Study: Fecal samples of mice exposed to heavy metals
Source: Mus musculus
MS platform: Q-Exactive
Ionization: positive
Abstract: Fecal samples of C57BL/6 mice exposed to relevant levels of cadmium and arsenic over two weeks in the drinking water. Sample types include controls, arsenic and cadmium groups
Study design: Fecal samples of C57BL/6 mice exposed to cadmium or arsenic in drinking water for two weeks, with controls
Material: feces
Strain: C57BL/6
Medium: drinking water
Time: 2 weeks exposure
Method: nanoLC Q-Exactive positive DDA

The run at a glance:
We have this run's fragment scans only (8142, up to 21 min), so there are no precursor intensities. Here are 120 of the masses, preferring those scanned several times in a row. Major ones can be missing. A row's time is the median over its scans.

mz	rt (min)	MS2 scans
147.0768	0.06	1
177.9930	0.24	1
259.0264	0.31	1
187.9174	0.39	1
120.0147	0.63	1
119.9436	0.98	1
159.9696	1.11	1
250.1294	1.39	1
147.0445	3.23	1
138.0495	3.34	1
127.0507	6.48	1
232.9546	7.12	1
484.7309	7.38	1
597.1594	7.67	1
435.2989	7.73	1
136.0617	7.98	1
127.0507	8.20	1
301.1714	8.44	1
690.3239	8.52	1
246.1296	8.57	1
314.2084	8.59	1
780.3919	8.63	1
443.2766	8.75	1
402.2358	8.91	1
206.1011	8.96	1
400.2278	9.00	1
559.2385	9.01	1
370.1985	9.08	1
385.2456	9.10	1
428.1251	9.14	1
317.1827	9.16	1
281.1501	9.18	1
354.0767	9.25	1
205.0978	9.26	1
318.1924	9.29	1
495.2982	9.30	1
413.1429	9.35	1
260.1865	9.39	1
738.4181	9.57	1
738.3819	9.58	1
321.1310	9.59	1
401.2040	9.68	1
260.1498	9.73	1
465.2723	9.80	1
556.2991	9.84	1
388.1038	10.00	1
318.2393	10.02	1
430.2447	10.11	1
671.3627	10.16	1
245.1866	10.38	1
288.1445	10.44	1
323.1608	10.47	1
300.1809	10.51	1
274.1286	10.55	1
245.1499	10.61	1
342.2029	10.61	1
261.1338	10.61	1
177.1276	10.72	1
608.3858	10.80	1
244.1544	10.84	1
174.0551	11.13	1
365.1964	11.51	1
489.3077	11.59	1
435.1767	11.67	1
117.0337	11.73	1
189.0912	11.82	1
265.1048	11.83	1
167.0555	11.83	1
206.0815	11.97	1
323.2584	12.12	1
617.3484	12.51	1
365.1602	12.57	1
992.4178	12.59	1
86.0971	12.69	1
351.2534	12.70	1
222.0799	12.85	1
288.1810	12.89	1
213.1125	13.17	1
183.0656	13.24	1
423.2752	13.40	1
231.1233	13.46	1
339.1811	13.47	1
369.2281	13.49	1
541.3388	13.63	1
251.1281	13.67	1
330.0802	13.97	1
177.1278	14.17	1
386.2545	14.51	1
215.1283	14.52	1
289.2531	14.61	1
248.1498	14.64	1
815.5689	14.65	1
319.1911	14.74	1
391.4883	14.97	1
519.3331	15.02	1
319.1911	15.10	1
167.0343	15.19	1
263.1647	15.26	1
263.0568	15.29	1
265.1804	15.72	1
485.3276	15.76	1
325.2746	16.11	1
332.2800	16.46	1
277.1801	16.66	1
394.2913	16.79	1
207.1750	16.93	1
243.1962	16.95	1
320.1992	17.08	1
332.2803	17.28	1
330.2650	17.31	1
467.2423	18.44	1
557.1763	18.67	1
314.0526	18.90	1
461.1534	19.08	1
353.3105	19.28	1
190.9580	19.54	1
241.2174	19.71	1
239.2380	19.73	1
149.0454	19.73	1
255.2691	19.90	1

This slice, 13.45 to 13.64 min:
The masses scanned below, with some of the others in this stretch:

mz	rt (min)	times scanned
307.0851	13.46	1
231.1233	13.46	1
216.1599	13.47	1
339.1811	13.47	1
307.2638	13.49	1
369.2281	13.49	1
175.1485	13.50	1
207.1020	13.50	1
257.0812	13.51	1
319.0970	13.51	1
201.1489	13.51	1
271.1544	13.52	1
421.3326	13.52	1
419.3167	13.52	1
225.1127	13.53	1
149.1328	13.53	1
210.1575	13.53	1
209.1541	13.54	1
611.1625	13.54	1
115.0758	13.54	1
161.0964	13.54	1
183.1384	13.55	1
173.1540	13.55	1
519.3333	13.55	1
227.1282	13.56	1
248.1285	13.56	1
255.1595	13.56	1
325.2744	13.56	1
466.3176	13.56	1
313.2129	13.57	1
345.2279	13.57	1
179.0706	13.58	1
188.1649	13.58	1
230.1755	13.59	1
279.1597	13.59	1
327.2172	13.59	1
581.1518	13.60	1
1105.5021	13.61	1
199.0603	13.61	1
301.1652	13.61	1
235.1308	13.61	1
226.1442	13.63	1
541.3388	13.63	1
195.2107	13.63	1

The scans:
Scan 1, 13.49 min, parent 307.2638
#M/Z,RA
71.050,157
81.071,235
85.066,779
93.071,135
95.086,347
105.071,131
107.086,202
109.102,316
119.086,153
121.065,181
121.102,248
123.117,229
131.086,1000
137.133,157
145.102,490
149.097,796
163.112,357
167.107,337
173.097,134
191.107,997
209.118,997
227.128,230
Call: Composition C20H35O2+; not identified further. (p = 0.98).
Fragment ions:
71.050: C4H7O+
81.071: C6H9+
85.066: C5H9O+
93.071: C7H9+
95.086: C7H11+
105.071: C8H9+
107.086: C8H11+
109.102: C8H13+ (C12H22O2 lost)
119.086: C9H11+ (C11H24O2 lost)
121.065: C8H9O+ (C12H26O lost)
121.102: C9H13+ (C11H22O2 lost)
123.117: C9H15+ (C11H20O2 lost)
131.086: C10H11+
137.133: C10H17+ (C10H18O2 lost)
145.102: C11H13+
149.097: C10H13O+ (C10H22O lost)
163.112: C11H15O+ (C9H20O lost)
167.107: C10H15O2+ (C10H20 lost)

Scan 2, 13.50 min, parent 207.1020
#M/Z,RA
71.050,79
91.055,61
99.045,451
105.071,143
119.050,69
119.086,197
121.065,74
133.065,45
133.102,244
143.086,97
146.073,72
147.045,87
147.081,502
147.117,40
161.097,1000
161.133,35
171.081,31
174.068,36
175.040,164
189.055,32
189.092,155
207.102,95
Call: Composition C12H15O3+; not identified further. (p = 1.00).
Fragment ions:
71.050: C4H7O+ (C8H8O2 lost)
91.055: C7H7+ (C5H8O3 lost)
99.045: C5H7O2+ (C7H8O lost)
105.071: C8H9+ (C4H6O3 lost)
119.050: C8H7O+ (C4H8O2 lost)
119.086: C9H11+ (C3H4O3 lost)
121.065: C8H9O+ (C4H6O2 lost)
133.065: C9H9O+ (C3H6O2 lost)
133.102: C10H13+ (C2H2O3 lost)
143.086: C11H11+ (CH2O2 + H2O lost)
147.045: C9H7O2+ (C3H8O lost)
147.081: C10H11O+ (C2H4O2 lost)
161.097: C11H13O+ (CH2O2 lost)
189.092: C12H13O2+ (H2O lost)
207.102: C12H15O3+ (precursor)

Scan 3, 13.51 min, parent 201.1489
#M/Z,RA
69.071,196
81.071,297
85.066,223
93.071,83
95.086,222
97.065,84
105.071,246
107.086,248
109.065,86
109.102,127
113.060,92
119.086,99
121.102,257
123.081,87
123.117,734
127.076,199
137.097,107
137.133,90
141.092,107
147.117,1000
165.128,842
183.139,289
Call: Composition C11H21O3+; not identified further. (p = 1.00).
Fragment ions:
69.071: C5H9+ (C6H12O3 lost)
81.071: C6H9+ (C5H12O3 lost)
85.066: C5H9O+ (C6H12O2 lost)
93.071: C7H9+
95.086: C7H11+ (C4H10O3 lost)
97.065: C6H9O+ (C5H12O2 lost)
105.071: C8H9+
107.086: C8H11+
109.065: C7H9O+
109.102: C8H13+ (C3H8O3 lost)
113.060: C6H9O2+ (C5H12O lost)
119.086: C9H11+
121.102: C9H13+
123.081: C8H11O+
123.117: C9H15+ (C2H6O3 lost)
127.076: C7H11O2+ (C4H10O lost)
137.097: C9H13O+
137.133: C10H17+ (CH2O2 + H2O lost)
141.092: C8H13O2+ (C3H8O lost)
147.117: C11H15+ (3 H2O lost)
165.128: C11H17O+ (2 H2O lost)
183.139: C11H19O2+ (H2O lost)

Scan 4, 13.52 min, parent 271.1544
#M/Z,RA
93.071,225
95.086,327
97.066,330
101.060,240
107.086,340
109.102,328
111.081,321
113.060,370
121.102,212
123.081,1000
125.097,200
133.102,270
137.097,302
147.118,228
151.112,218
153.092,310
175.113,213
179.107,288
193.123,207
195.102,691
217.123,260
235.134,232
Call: Composition C14H23O5+; not identified further. (p = 0.93).
Fragment ions:
93.071: C7H9+ (C7H14O5 lost)
95.086: C7H11+ (C7H12O5 lost)
97.066: C6H9O+ (C8H14O4 lost)
101.060: C5H9O2+ (C9H14O3 lost)
107.086: C8H11+ (C6H12O5 lost)
109.102: C8H13+ (C6H10O5 lost)
111.081: C7H11O+ (C7H12O4 lost)
113.060: C6H9O2+ (C8H14O3 lost)
121.102: C9H13+ (C5H10O5 lost)
123.081: C8H11O+ (C6H12O4 lost)
125.097: C8H13O+ (C6H10O4 lost)
133.102: C10H13+ (C4H10O5 lost)
137.097: C9H13O+ (C5H10O4 lost)
147.118: C11H15+ (C3H8O5 lost)
151.112: C10H15O+ (C4H8O4 lost)
153.092: C9H13O2+ (C5H10O3 lost)
175.113: C12H15O+
179.107: C11H15O2+ (C3H8O3 lost)
193.123: C12H17O2+ (C2H6O3 lost)
195.102: C11H15O3+ (C3H8O2 lost)
217.123: C14H17O2+ (3 H2O lost)
235.134: C14H19O3+ (2 H2O lost)

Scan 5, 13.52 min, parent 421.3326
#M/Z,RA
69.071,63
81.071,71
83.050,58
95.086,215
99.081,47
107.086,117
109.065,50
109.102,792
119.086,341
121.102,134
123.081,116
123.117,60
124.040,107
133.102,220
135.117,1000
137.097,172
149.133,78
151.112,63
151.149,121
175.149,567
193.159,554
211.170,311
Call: Composition C26H45O4+; not identified further. (p = 1.00).
Fragment ions:
69.071: C5H9+
81.071: C6H9+
83.050: C5H7O+
95.086: C7H11+
99.081: C6H11O+
107.086: C8H11+
109.065: C7H9O+
109.102: C8H13+
119.086: C9H11+
121.102: C9H13+
123.081: C8H11O+
123.117: C9H15+
133.102: C10H13+
135.117: C10H15+
137.097: C9H13O+
149.133: C11H17+
151.112: C10H15O+
151.149: C11H19+
175.149: C13H19+
193.159: C13H21O+
211.170: C13H23O2+

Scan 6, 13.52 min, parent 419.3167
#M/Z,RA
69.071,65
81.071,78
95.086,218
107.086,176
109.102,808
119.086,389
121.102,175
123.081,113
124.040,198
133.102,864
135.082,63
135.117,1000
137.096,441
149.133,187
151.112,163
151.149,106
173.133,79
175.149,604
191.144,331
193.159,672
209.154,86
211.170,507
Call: Formula only (level 4): ion C26H43O4+; adduct uncertain.
Fragment ions:
69.071: C5H9+
81.071: C6H9+
95.086: C7H11+
107.086: C8H11+
109.102: C8H13+
119.086: C9H11+
121.102: C9H13+
123.081: C8H11O+
133.102: C10H13+
135.082: C9H11O+
135.117: C10H15+
137.096: C9H13O+
149.133: C11H17+
151.112: C10H15O+
151.149: C11H19+
173.133: C13H17+
175.149: C13H19+
191.144: C13H19O+
193.159: C13H21O+
209.154: C13H21O2+
211.170: C13H23O2+

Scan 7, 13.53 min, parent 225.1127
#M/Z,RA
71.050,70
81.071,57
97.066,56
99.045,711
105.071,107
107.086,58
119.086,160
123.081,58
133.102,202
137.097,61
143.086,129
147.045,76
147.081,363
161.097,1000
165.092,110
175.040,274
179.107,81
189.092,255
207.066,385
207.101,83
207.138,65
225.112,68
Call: Composition C12H17O4+; not identified further. (p = 1.00).
Fragment ions:
71.050: C4H7O+ (C8H10O3 lost)
81.071: C6H9+ (C6H8O4 lost)
97.066: C6H9O+ (C6H8O3 lost)
99.045: C5H7O2+ (C7H10O2 lost)
105.071: C8H9+ (C4H8O4 lost)
107.086: C8H11+ (C4H6O4 lost)
119.086: C9H11+ (C3H6O4 lost)
123.081: C8H11O+ (C4H6O3 lost)
133.102: C10H13+ (C2H4O4 lost)
137.097: C9H13O+ (C3H4O3 lost)
143.086: C11H11+
147.045: C9H7O2+
147.081: C10H11O+ (C2H6O3 lost)
161.097: C11H13O+ (CH2O2 + H2O lost)
165.092: C10H13O2+ (C2H4O2 lost)
179.107: C11H15O2+ (CH2O2 lost)
189.092: C12H13O2+ (2 H2O lost)
225.112: C12H17O4+ (precursor)

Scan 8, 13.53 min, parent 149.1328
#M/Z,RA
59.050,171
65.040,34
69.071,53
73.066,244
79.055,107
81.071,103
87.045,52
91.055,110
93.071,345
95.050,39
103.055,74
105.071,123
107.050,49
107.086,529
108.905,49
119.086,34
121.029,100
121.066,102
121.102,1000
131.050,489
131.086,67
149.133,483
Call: Composition C11H17+; not identified further. (p = 1.00).
Fragment ions:
69.071: C5H9+ (C6H8 lost)
79.055: C6H7+ (C5H10 lost)
81.071: C6H9+ (C5H8 lost)
91.055: C7H7+ (C4H10 lost)
93.071: C7H9+ (C4H8 lost)
105.071: C8H9+ (C3H8 lost)
107.086: C8H11+ (C3H6 lost)
121.102: C9H13+ (C2H4 lost)
149.133: C11H17+ (precursor)

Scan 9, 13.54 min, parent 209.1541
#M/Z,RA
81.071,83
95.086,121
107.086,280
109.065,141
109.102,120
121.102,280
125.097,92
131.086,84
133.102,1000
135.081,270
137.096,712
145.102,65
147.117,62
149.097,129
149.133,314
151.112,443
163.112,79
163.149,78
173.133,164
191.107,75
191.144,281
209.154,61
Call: Composition C13H21O2+; not identified further. (p = 1.00).
Fragment ions:
81.071: C6H9+ (C7H12O2 lost)
95.086: C7H11+ (C6H10O2 lost)
107.086: C8H11+ (C5H10O2 lost)
109.065: C7H9O+ (C6H12O lost)
109.102: C8H13+ (C5H8O2 lost)
121.102: C9H13+ (C4H8O2 lost)
125.097: C8H13O+ (C5H8O lost)
131.086: C10H11+
133.102: C10H13+ (C3H8O2 lost)
135.081: C9H11O+ (C4H10O lost)
137.096: C9H13O+ (C4H8O lost)
145.102: C11H13+
147.117: C11H15+ (C2H6O2 lost)
149.097: C10H13O+ (C3H8O lost)
149.133: C11H17+ (C2H4O2 lost)
151.112: C10H15O+ (C3H6O lost)
163.112: C11H15O+ (C2H6O lost)
163.149: C12H19+ (CH2O2 lost)
173.133: C13H17+ (2 H2O lost)
191.144: C13H19O+ (H2O lost)
209.154: C13H21O2+ (precursor)

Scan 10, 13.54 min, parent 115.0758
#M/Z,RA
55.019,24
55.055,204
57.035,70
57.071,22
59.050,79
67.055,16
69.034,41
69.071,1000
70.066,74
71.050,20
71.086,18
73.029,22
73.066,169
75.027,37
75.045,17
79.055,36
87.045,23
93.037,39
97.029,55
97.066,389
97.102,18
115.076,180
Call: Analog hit: Mevalolactone | CC1(O)CCOC(=O)C1 | [M+H]+ | delta -15.9949 | -O. Formula C6H10O2, [M+H]+. Likely change: one oxygen fewer (a deoxy form). The scaffold is a hypothesis.
Fragment ions:
55.055: C4H7+ (C2H4O2 lost)
57.071: C4H9+ (C2H2O2 lost)
59.050: C3H7O+ (C3H4O lost)
67.055: C5H7+ (CH4O2 lost)
69.034: C4H5O+ (C2H6O lost)
69.071: C5H9+ (CH2O2 lost)
71.050: C4H7O+ (C2H4O lost)
73.066: C4H9O+ (C2H2O lost)
79.055: C6H7+ (2 H2O lost)
87.045: C4H7O2+ (C2H4 lost)
97.066: C6H9O+ (H2O lost)
115.076: C6H11O2+ (precursor)

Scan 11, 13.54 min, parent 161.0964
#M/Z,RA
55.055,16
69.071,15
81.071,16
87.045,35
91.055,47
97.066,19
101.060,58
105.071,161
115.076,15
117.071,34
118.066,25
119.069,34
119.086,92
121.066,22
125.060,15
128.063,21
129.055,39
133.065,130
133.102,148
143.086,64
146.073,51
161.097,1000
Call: Composition C11H13O+; not identified further. (p = 0.99).
Fragment ions:
55.055: C4H7+ (C7H6O lost)
69.071: C5H9+ (C6H4O lost)
81.071: C6H9+ (C5H4O lost)
91.055: C7H7+ (C4H6O lost)
97.066: C6H9O+ (C5H4 lost)
105.071: C8H9+ (C3H4O lost)
117.071: C9H9+ (C2H4O lost)
119.086: C9H11+ (C2H2O lost)
121.066: C8H9O+ (C3H4 lost)
128.063: C10H8+•
133.065: C9H9O+ (C2H4 lost)
133.102: C10H13+ (CO lost)
143.086: C11H11+ (H2O lost)
146.073: C10H10O+•
161.097: C11H13O+ (precursor)

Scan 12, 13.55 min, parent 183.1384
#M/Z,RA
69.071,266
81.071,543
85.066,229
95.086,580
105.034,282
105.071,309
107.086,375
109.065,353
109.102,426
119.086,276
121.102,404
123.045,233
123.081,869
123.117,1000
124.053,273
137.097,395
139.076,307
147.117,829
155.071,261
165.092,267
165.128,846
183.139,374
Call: Composition C11H19O2+; not identified further. (p = 1.00).
Fragment ions:
69.071: C5H9+ (C6H10O2 lost)
81.071: C6H9+ (C5H10O2 lost)
85.066: C5H9O+ (C6H10O lost)
95.086: C7H11+ (C4H8O2 lost)
105.071: C8H9+
107.086: C8H11+ (C3H8O2 lost)
109.065: C7H9O+ (C4H10O lost)
109.102: C8H13+ (C3H6O2 lost)
119.086: C9H11+
121.102: C9H13+ (C2H6O2 lost)
123.081: C8H11O+ (C3H8O lost)
123.117: C9H15+ (C2H4O2 lost)
137.097: C9H13O+ (C2H6O lost)
139.076: C8H11O2+ (C3H8 lost)
147.117: C11H15+ (2 H2O lost)
165.128: C11H17O+ (H2O lost)
183.139: C11H19O2+ (precursor)

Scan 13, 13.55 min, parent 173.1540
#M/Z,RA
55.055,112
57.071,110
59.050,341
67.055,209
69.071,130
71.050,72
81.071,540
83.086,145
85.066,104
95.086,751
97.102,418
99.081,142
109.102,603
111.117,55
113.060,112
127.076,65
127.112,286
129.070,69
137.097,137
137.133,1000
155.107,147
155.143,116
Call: C10H21O2+; most likely C10H20O2 as [M+H]+. No structure assigned. (p = 0.97).
Structure candidates for C10H20O2 [M+H]+, most likely first:
0.22 Hydroxycitronellal, CC(CC=O)CCCC(C)(C)O
0.05 Terpin, CC1(O)CCC(C(C)(C)O)CC1
0.05 P-Menthane-3,8-diol, CC1CCC(C(C)(C)O)C(O)C1
0.68 something else
Fragment ions:
55.055: C4H7+ (C6H14O2 lost)
57.071: C4H9+ (C6H12O2 lost)
59.050: C3H7O+ (C7H14O lost)
67.055: C5H7+
69.071: C5H9+ (C5H12O2 lost)
71.050: C4H7O+ (C6H14O lost)
81.071: C6H9+
83.086: C6H11+ (C4H10O2 lost)
85.066: C5H9O+ (C5H12O lost)
95.086: C7H11+
97.102: C7H13+ (C3H8O2 lost)
99.081: C6H11O+ (C4H10O lost)
109.102: C8H13+
111.117: C8H15+ (C2H6O2 lost)
127.112: C8H15O+ (C2H6O lost)
137.133: C10H17+ (2 H2O lost)
155.143: C10H19O+ (H2O lost)

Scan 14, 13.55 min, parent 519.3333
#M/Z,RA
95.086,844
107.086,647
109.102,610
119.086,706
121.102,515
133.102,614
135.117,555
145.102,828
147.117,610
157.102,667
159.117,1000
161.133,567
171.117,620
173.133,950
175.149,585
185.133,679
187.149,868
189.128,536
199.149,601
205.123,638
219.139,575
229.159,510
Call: C30H47O7+; most likely C30H46O7 as [M+H]+. No structure assigned. (p = 0.90).
Fragment ions:
95.086: C7H11+
107.086: C8H11+
109.102: C8H13+
119.086: C9H11+
121.102: C9H13+
133.102: C10H13+
135.117: C10H15+
145.102: C11H13+
147.117: C11H15+
157.102: C12H13+
159.117: C12H15+
161.133: C12H17+
171.117: C13H15+
173.133: C13H17+
175.149: C13H19+
185.133: C14H17+
187.149: C14H19+
189.128: C13H17O+
199.149: C15H19+
205.123: C13H17O2+
219.139: C14H19O2+
229.159: C16H21O+

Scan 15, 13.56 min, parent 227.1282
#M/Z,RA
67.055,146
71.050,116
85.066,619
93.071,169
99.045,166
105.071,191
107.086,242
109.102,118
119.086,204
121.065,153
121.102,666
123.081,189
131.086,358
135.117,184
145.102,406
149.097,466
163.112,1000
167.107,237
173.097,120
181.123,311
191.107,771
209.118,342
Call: Composition C12H19O4+; not identified further. (p = 1.00).
Structure candidates for C12H18O4 [M+H]+, most likely first:
0.07 12-hydroxyjasmonic acid, O=C(O)CC1CCC(=O)C1CC=CCCO
0.07 5-[4-(5-oxooxolan-2-yl)butyl]oxolan-2-one, O=C1CCC(CCCCC2CCC(=O)O2)O1
0.86 something else
Fragment ions:
67.055: C5H7+ (C7H12O4 lost)
71.050: C4H7O+ (C8H12O3 lost)
85.066: C5H9O+ (C7H10O3 lost)
93.071: C7H9+ (C5H10O4 lost)
99.045: C5H7O2+ (C7H12O2 lost)
105.071: C8H9+ (C4H10O4 lost)
107.086: C8H11+ (C4H8O4 lost)
109.102: C8H13+ (C4H6O4 lost)
119.086: C9H11+ (C3H8O4 lost)
121.065: C8H9O+ (C4H10O3 lost)
121.102: C9H13+ (C3H6O4 lost)
123.081: C8H11O+ (C4H8O3 lost)
131.086: C10H11+
135.117: C10H15+ (C2H4O4 lost)
145.102: C11H13+
149.097: C10H13O+ (C2H6O3 lost)
163.112: C11H15O+ (CH2O2 + H2O lost)
167.107: C10H15O2+ (C2H4O2 lost)
173.097: C12H13O+ (3 H2O lost)
181.123: C11H17O2+ (CH2O2 lost)
191.107: C12H15O2+ (2 H2O lost)
209.118: C12H17O3+ (H2O lost)

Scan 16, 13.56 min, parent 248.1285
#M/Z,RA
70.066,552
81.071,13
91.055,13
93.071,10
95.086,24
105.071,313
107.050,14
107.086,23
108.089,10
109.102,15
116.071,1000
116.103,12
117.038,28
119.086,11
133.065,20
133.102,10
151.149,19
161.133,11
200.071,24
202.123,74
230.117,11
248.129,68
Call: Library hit: O=C(O)C1CCCN1C(=O)CCc1ccccc1; C14H17NO3; [M+H]+.
Fragment ions:
70.066: C4H8N+ pyrrolinium (proline/pyrrolidine immonium)
91.055: C7H7+ benzyl/tropylium
105.071: C8H9+ from *CCc1ccccc1
116.071: C5H10NO2+ from *N1CCCC1C(=O)O
133.065: C9H9O+ from *C(=O)CCc1ccccc1
202.123: C13H16NO+ (CH2O2 lost)
248.129: C14H18NO3+ (precursor)

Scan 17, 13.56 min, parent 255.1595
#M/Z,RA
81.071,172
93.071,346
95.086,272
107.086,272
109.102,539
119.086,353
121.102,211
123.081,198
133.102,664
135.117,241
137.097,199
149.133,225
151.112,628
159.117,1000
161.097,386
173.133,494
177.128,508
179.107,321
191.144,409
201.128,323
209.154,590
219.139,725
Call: Level 3: related to the [M+H-H2O]+ ion of Dihydroartemisinin, CC1CCC2C(C)C(O)OC3OC4(C)CCC1C32OO4, with -C (-12.0000 Da). Ion formula C14H23O4+. The link is tentative.
Fragment ions:
81.071: C6H9+ (C8H14O4 lost)
93.071: C7H9+ (C7H14O4 lost)
95.086: C7H11+ (C7H12O4 lost)
107.086: C8H11+ (C6H12O4 lost)
109.102: C8H13+ (C6H10O4 lost)
119.086: C9H11+ (C5H12O4 lost)
121.102: C9H13+ (C5H10O4 lost)
123.081: C8H11O+ (C6H12O3 lost)
133.102: C10H13+ (C4H10O4 lost)
135.117: C10H15+ (C4H8O4 lost)
137.097: C9H13O+ (C5H10O3 lost)
149.133: C11H17+ (C3H6O4 lost)
151.112: C10H15O+ (C4H8O3 lost)
159.117: C12H15+
161.097: C11H13O+
173.133: C13H17+
177.128: C12H17O+ (C2H6O3 lost)
179.107: C11H15O2+ (C3H8O2 lost)
191.144: C13H19O+ (CH2O2 + H2O lost)
201.128: C14H17O+ (3 H2O lost)
209.154: C13H21O2+ (CH2O2 lost)
219.139: C14H19O2+ (2 H2O lost)

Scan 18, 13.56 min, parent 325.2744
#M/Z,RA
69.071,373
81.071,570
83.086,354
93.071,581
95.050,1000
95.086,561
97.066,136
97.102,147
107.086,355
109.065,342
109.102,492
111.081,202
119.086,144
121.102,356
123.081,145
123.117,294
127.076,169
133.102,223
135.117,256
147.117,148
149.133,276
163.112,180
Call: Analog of Chaulmoogric Acid (O=C(O)CCCCCCCCCCCCC1C=CCC1); mass difference +44.0262, +C2H4O. Formula C20H36O3, [M+H]+. The scaffold is a hypothesis.
Fragment ions:
69.071: C5H9+
81.071: C6H9+
83.086: C6H11+
93.071: C7H9+
95.050: C6H7O+
95.086: C7H11+
97.066: C6H9O+
97.102: C7H13+
107.086: C8H11+
109.065: C7H9O+
109.102: C8H13+
111.081: C7H11O+
119.086: C9H11+
121.102: C9H13+
123.081: C8H11O+
123.117: C9H15+
127.076: C7H11O2+ (C13H26O lost)
133.102: C10H13+
135.117: C10H15+ (C10H22O3 lost)
147.117: C11H15+
149.133: C11H17+ (C9H20O3 lost)
163.112: C11H15O+

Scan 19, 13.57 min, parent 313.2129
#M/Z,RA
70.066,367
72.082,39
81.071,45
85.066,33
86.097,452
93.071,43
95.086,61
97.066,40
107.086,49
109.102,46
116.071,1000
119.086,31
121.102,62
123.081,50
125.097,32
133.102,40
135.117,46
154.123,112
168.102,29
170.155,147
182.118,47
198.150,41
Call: C16H29N2O4+; most likely C16H28N2O4 as [M+H]+. No structure assigned. (p = 0.99). Class: Carboxylic acids and derivatives.
Fragment ions:
70.066: C4H8N+
81.071: C6H9+
86.097: C5H12N+
93.071: C7H9+
95.086: C7H11+
107.086: C8H11+
109.102: C8H13+
116.071: C5H10NO2+ (C11H19NO2 lost)
121.102: C9H13+ (C7H16N2O4 lost)
123.081: C8H11O+ (C8H18N2O3 lost)
135.117: C10H15+ (C6H14N2O4 lost)
154.123: C9H16NO+ (C7H13NO3 lost)
170.155: C10H20NO+ (C6H9NO3 lost)
182.118: C10H16NO2+ (C6H13NO2 lost)
198.150: C11H20NO2+ (C5H9NO2 lost)

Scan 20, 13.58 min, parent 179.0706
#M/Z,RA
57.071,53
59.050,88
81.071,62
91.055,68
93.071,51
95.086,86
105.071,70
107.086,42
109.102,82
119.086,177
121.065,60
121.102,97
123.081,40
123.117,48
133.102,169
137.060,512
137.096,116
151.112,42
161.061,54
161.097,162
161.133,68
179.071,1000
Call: C10H11O3+; most likely C10H10O3 as [M+H]+. No structure assigned. (p = 0.93).
Fragment ions:
59.050: C3H7O+ (C7H4O2 lost)
81.071: C6H9+ (C4H2O3 lost)
91.055: C7H7+ (C3H4O3 lost)
93.071: C7H9+ (C3H2O3 lost)
95.086: C7H11+ (C3O3 lost)
105.071: C8H9+ (C2H2O3 lost)
107.086: C8H11+ (C2O3 lost)
121.065: C8H9O+ (C2H2O2 lost)
123.081: C8H11O+ (C2O2 lost)
137.060: C8H9O2+ (C2H2O lost)
161.061: C10H9O2+ (H2O lost)
179.071: C10H11O3+ (precursor)

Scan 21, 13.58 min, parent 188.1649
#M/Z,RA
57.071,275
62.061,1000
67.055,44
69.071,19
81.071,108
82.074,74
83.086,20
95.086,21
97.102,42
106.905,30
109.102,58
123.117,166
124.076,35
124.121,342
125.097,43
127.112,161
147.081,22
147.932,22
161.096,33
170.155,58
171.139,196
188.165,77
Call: C10H22NO2+; most likely C10H21NO2 as [M+H]+. No structure assigned. (p = 0.99).
Structure candidates for C10H21NO2 [M+H]+, most likely first:
0.49 NAE 8:0, CCCCCCCC(=O)NCCO
0.51 something else
Fragment ions:
57.071: C4H9+ (C6H13NO2 lost)
62.061: C2H8NO+ (C8H14O lost)
67.055: C5H7+
81.071: C6H9+
97.102: C7H13+ (C3H9NO2 lost)
109.102: C8H13+
123.117: C9H15+
125.097: C8H13O+
127.112: C8H15O+ (C2H7NO lost)
170.155: C10H20NO+ (H2O lost)
171.139: C10H19O2+ (NH3 lost)
188.165: C10H22NO2+ (precursor)

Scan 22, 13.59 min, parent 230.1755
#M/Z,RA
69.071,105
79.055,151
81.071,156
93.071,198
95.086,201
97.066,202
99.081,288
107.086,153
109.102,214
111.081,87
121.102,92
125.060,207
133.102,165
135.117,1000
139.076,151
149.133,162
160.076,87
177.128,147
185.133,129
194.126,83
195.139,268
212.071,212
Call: C12H24NO3+; most likely C12H20O3 as [M+NH4]+. No structure assigned. (p = 0.96).
Structure candidates for C12H20O3 [M+NH4]+, most likely first:
0.32 Dihydrojasmonic Acid, CCCCCC1C(=O)CCC1CC(=O)O
0.68 something else
Fragment ions:
69.071: C5H9+ (C7H15NO3 lost)
79.055: C6H7+
81.071: C6H9+ (C6H15NO3 lost)
93.071: C7H9+
95.086: C7H11+ (C5H13NO3 lost)
97.066: C6H9O+ (C6H15NO2 lost)
99.081: C6H11O+ (C6H13NO2 lost)
107.086: C8H11+
109.102: C8H13+ (C4H11NO3 lost)
111.081: C7H11O+ (C5H13NO2 lost)
121.102: C9H13+
125.060: C7H9O2+
133.102: C10H13+
135.117: C10H15+
149.133: C11H17+
177.128: C12H17O+ (2 H2O + NH3 lost)
195.139: C12H19O2+ (H2O + NH3 lost)

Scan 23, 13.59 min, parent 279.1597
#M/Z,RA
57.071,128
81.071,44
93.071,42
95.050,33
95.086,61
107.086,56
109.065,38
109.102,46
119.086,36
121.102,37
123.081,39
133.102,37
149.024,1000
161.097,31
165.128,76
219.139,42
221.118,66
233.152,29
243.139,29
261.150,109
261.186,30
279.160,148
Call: Composition C16H23O4+; not identified further. (p = 1.00). Class: Benzene and substituted derivatives.
Fragment ions:
57.071: C4H9+
81.071: C6H9+ (C10H14O4 lost)
93.071: C7H9+ (C9H14O4 lost)
95.086: C7H11+ (C9H12O4 lost)
107.086: C8H11+ (C8H12O4 lost)
109.102: C8H13+ (C8H10O4 lost)
149.024: C8H5O3+ (C8H18O lost)
165.128: C11H17O+ (C5H6O3 lost)
219.139: C14H19O2+ (C2H4O2 lost)
221.118: C13H17O3+ (C3H6O lost)
261.150: C16H21O3+ (H2O lost)
279.160: C16H23O4+ (precursor)

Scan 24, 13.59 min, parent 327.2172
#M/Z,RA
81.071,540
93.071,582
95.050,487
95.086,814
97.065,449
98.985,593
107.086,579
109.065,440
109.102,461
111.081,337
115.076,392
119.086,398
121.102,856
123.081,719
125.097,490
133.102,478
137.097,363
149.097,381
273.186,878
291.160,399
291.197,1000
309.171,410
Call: Composition C18H31O5+; not identified further. (p = 1.00).
Fragment ions:
81.071: C6H9+
93.071: C7H9+
95.050: C6H7O+
95.086: C7H11+
97.065: C6H9O+
107.086: C8H11+
109.065: C7H9O+
109.102: C8H13+
111.081: C7H11O+
115.076: C6H11O2+
119.086: C9H11+
121.102: C9H13+
123.081: C8H11O+
125.097: C8H13O+
133.102: C10H13+ (C8H18O5 lost)
137.097: C9H13O+ (C9H18O4 lost)
149.097: C10H13O+ (C8H18O4 lost)
273.186: C18H25O2+ (3 H2O lost)
291.197: C18H27O3+ (2 H2O lost)

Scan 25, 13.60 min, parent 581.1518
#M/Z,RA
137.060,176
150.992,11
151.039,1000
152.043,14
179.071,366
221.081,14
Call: Level 4: C26H29O15+.
Fragment ions:
137.060: C8H9O2+
151.039: C8H7O3+
179.071: C10H11O3+

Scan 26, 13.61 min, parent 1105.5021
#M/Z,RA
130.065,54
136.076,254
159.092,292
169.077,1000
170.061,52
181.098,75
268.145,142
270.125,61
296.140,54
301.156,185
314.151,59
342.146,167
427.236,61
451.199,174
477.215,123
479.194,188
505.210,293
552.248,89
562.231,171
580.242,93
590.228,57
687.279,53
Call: Formula only (level 4): C56H68N10O14, [M+H]+.
Fragment ions:
130.065: C9H8N+
136.076: C8H10NO+
159.092: C10H11N2+
169.077: C11H9N2+
170.061: C11H8NO+
181.098: C9H13N2O2+
268.145: C16H18N3O+
270.125: C15H16N3O2+
296.140: C17H18N3O2+
301.156: C17H21N2O3+
314.151: C17H20N3O3+

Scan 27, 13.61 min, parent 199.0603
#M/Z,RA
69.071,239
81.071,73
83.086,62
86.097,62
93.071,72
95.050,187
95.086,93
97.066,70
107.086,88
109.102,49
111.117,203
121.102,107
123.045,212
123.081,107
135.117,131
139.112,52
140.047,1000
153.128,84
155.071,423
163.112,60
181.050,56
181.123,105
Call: C9H11O5+; most likely C9H10O5 as [M+H]+. No structure assigned. (p = 1.00).
Structure candidates for C9H10O5 [M+H]+, most likely first:
0.28 Syringic acid, COc1cc(C(=O)O)cc(OC)c1O
0.13 3-Hydroxy-4,5-dimethoxybenzoic acid, COc1cc(C(=O)O)cc(O)c1OC
0.59 something else
Fragment ions:
69.071: C5H9+ (C4H2O5 lost)
81.071: C6H9+ (C3H2O5 lost)
83.086: C6H11+ (C3O5 lost)
93.071: C7H9+ (C2H2O5 lost)
95.050: C6H7O+ (C3H4O4 lost)
97.066: C6H9O+ (C3H2O4 lost)
123.045: C7H7O2+ (C2H4O3 lost)
140.047: C7H8O3+•
155.071: C8H11O3+ (CO2 lost)
181.050: C9H9O4+ (H2O lost)

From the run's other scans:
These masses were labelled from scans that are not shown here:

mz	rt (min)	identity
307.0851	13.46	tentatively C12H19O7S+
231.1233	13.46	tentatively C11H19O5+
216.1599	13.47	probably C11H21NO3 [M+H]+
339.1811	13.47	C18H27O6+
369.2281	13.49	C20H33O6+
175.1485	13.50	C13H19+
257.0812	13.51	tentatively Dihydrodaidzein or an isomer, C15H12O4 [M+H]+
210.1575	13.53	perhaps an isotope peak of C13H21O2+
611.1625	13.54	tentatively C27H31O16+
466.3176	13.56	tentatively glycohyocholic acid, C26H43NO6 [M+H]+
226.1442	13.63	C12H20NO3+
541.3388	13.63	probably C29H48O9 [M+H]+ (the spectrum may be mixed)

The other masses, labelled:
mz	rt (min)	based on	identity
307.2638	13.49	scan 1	C20H35O2+
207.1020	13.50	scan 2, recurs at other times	C12H15O3+ (perhaps background, or a peak's tail)
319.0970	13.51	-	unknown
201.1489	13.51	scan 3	C11H21O3+
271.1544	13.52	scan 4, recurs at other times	C14H23O5+ (perhaps background, or a peak's tail)
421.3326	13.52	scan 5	C26H45O4+
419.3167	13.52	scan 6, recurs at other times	C26H43O4+ (perhaps background, or a peak's tail)
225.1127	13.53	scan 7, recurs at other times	C12H17O4+ (perhaps background, or a peak's tail)
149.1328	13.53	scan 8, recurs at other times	C11H17+ (perhaps background, or a peak's tail)
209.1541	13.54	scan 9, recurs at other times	C13H21O2+ (perhaps background, or a peak's tail)
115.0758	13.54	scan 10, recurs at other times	probably C6H10O2 [M+H]+ (perhaps background, or a peak's tail)
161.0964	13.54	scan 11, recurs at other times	C11H13O+ (perhaps background, or a peak's tail)
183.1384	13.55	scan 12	C11H19O2+
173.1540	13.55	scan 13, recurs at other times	probably C10H20O2 [M+H]+ (perhaps background, or a peak's tail)
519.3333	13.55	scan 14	probably C30H46O7 [M+H]+
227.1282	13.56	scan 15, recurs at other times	C12H19O4+ (perhaps background, or a peak's tail)
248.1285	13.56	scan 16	putatively O=C(O)C1CCCN1C(=O)CCc1ccccc1, C14H17NO3 [M+H]+
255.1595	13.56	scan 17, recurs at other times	C14H23O4+ (perhaps background, or a peak's tail)
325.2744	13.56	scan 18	probably C20H36O3 [M+H]+
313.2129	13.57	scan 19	probably C16H28N2O4 [M+H]+
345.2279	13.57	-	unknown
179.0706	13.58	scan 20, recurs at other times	probably C10H10O3 [M+H]+ (perhaps background, or a peak's tail)
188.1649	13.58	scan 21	probably C10H21NO2 [M+H]+
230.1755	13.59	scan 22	probably C12H20O3 [M+NH4]+
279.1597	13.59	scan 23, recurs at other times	C16H23O4+ (perhaps background, or a peak's tail)
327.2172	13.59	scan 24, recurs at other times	C18H31O5+ (perhaps background, or a peak's tail)
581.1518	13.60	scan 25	C26H29O15+
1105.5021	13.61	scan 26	probably C56H68N10O14 [M+H]+
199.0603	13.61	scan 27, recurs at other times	probably C9H10O5 [M+H]+ (perhaps background, or a peak's tail)
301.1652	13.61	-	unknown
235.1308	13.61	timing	probably [M+Na]+ of the molecule that gives 230.1755 (C12H20O3)
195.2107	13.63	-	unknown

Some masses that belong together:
- At 13.59 min, 2 masses probably come from one molecule, C12H20O3: 230.1755 [M+NH4]+ and 235.1308 [M+Na]+.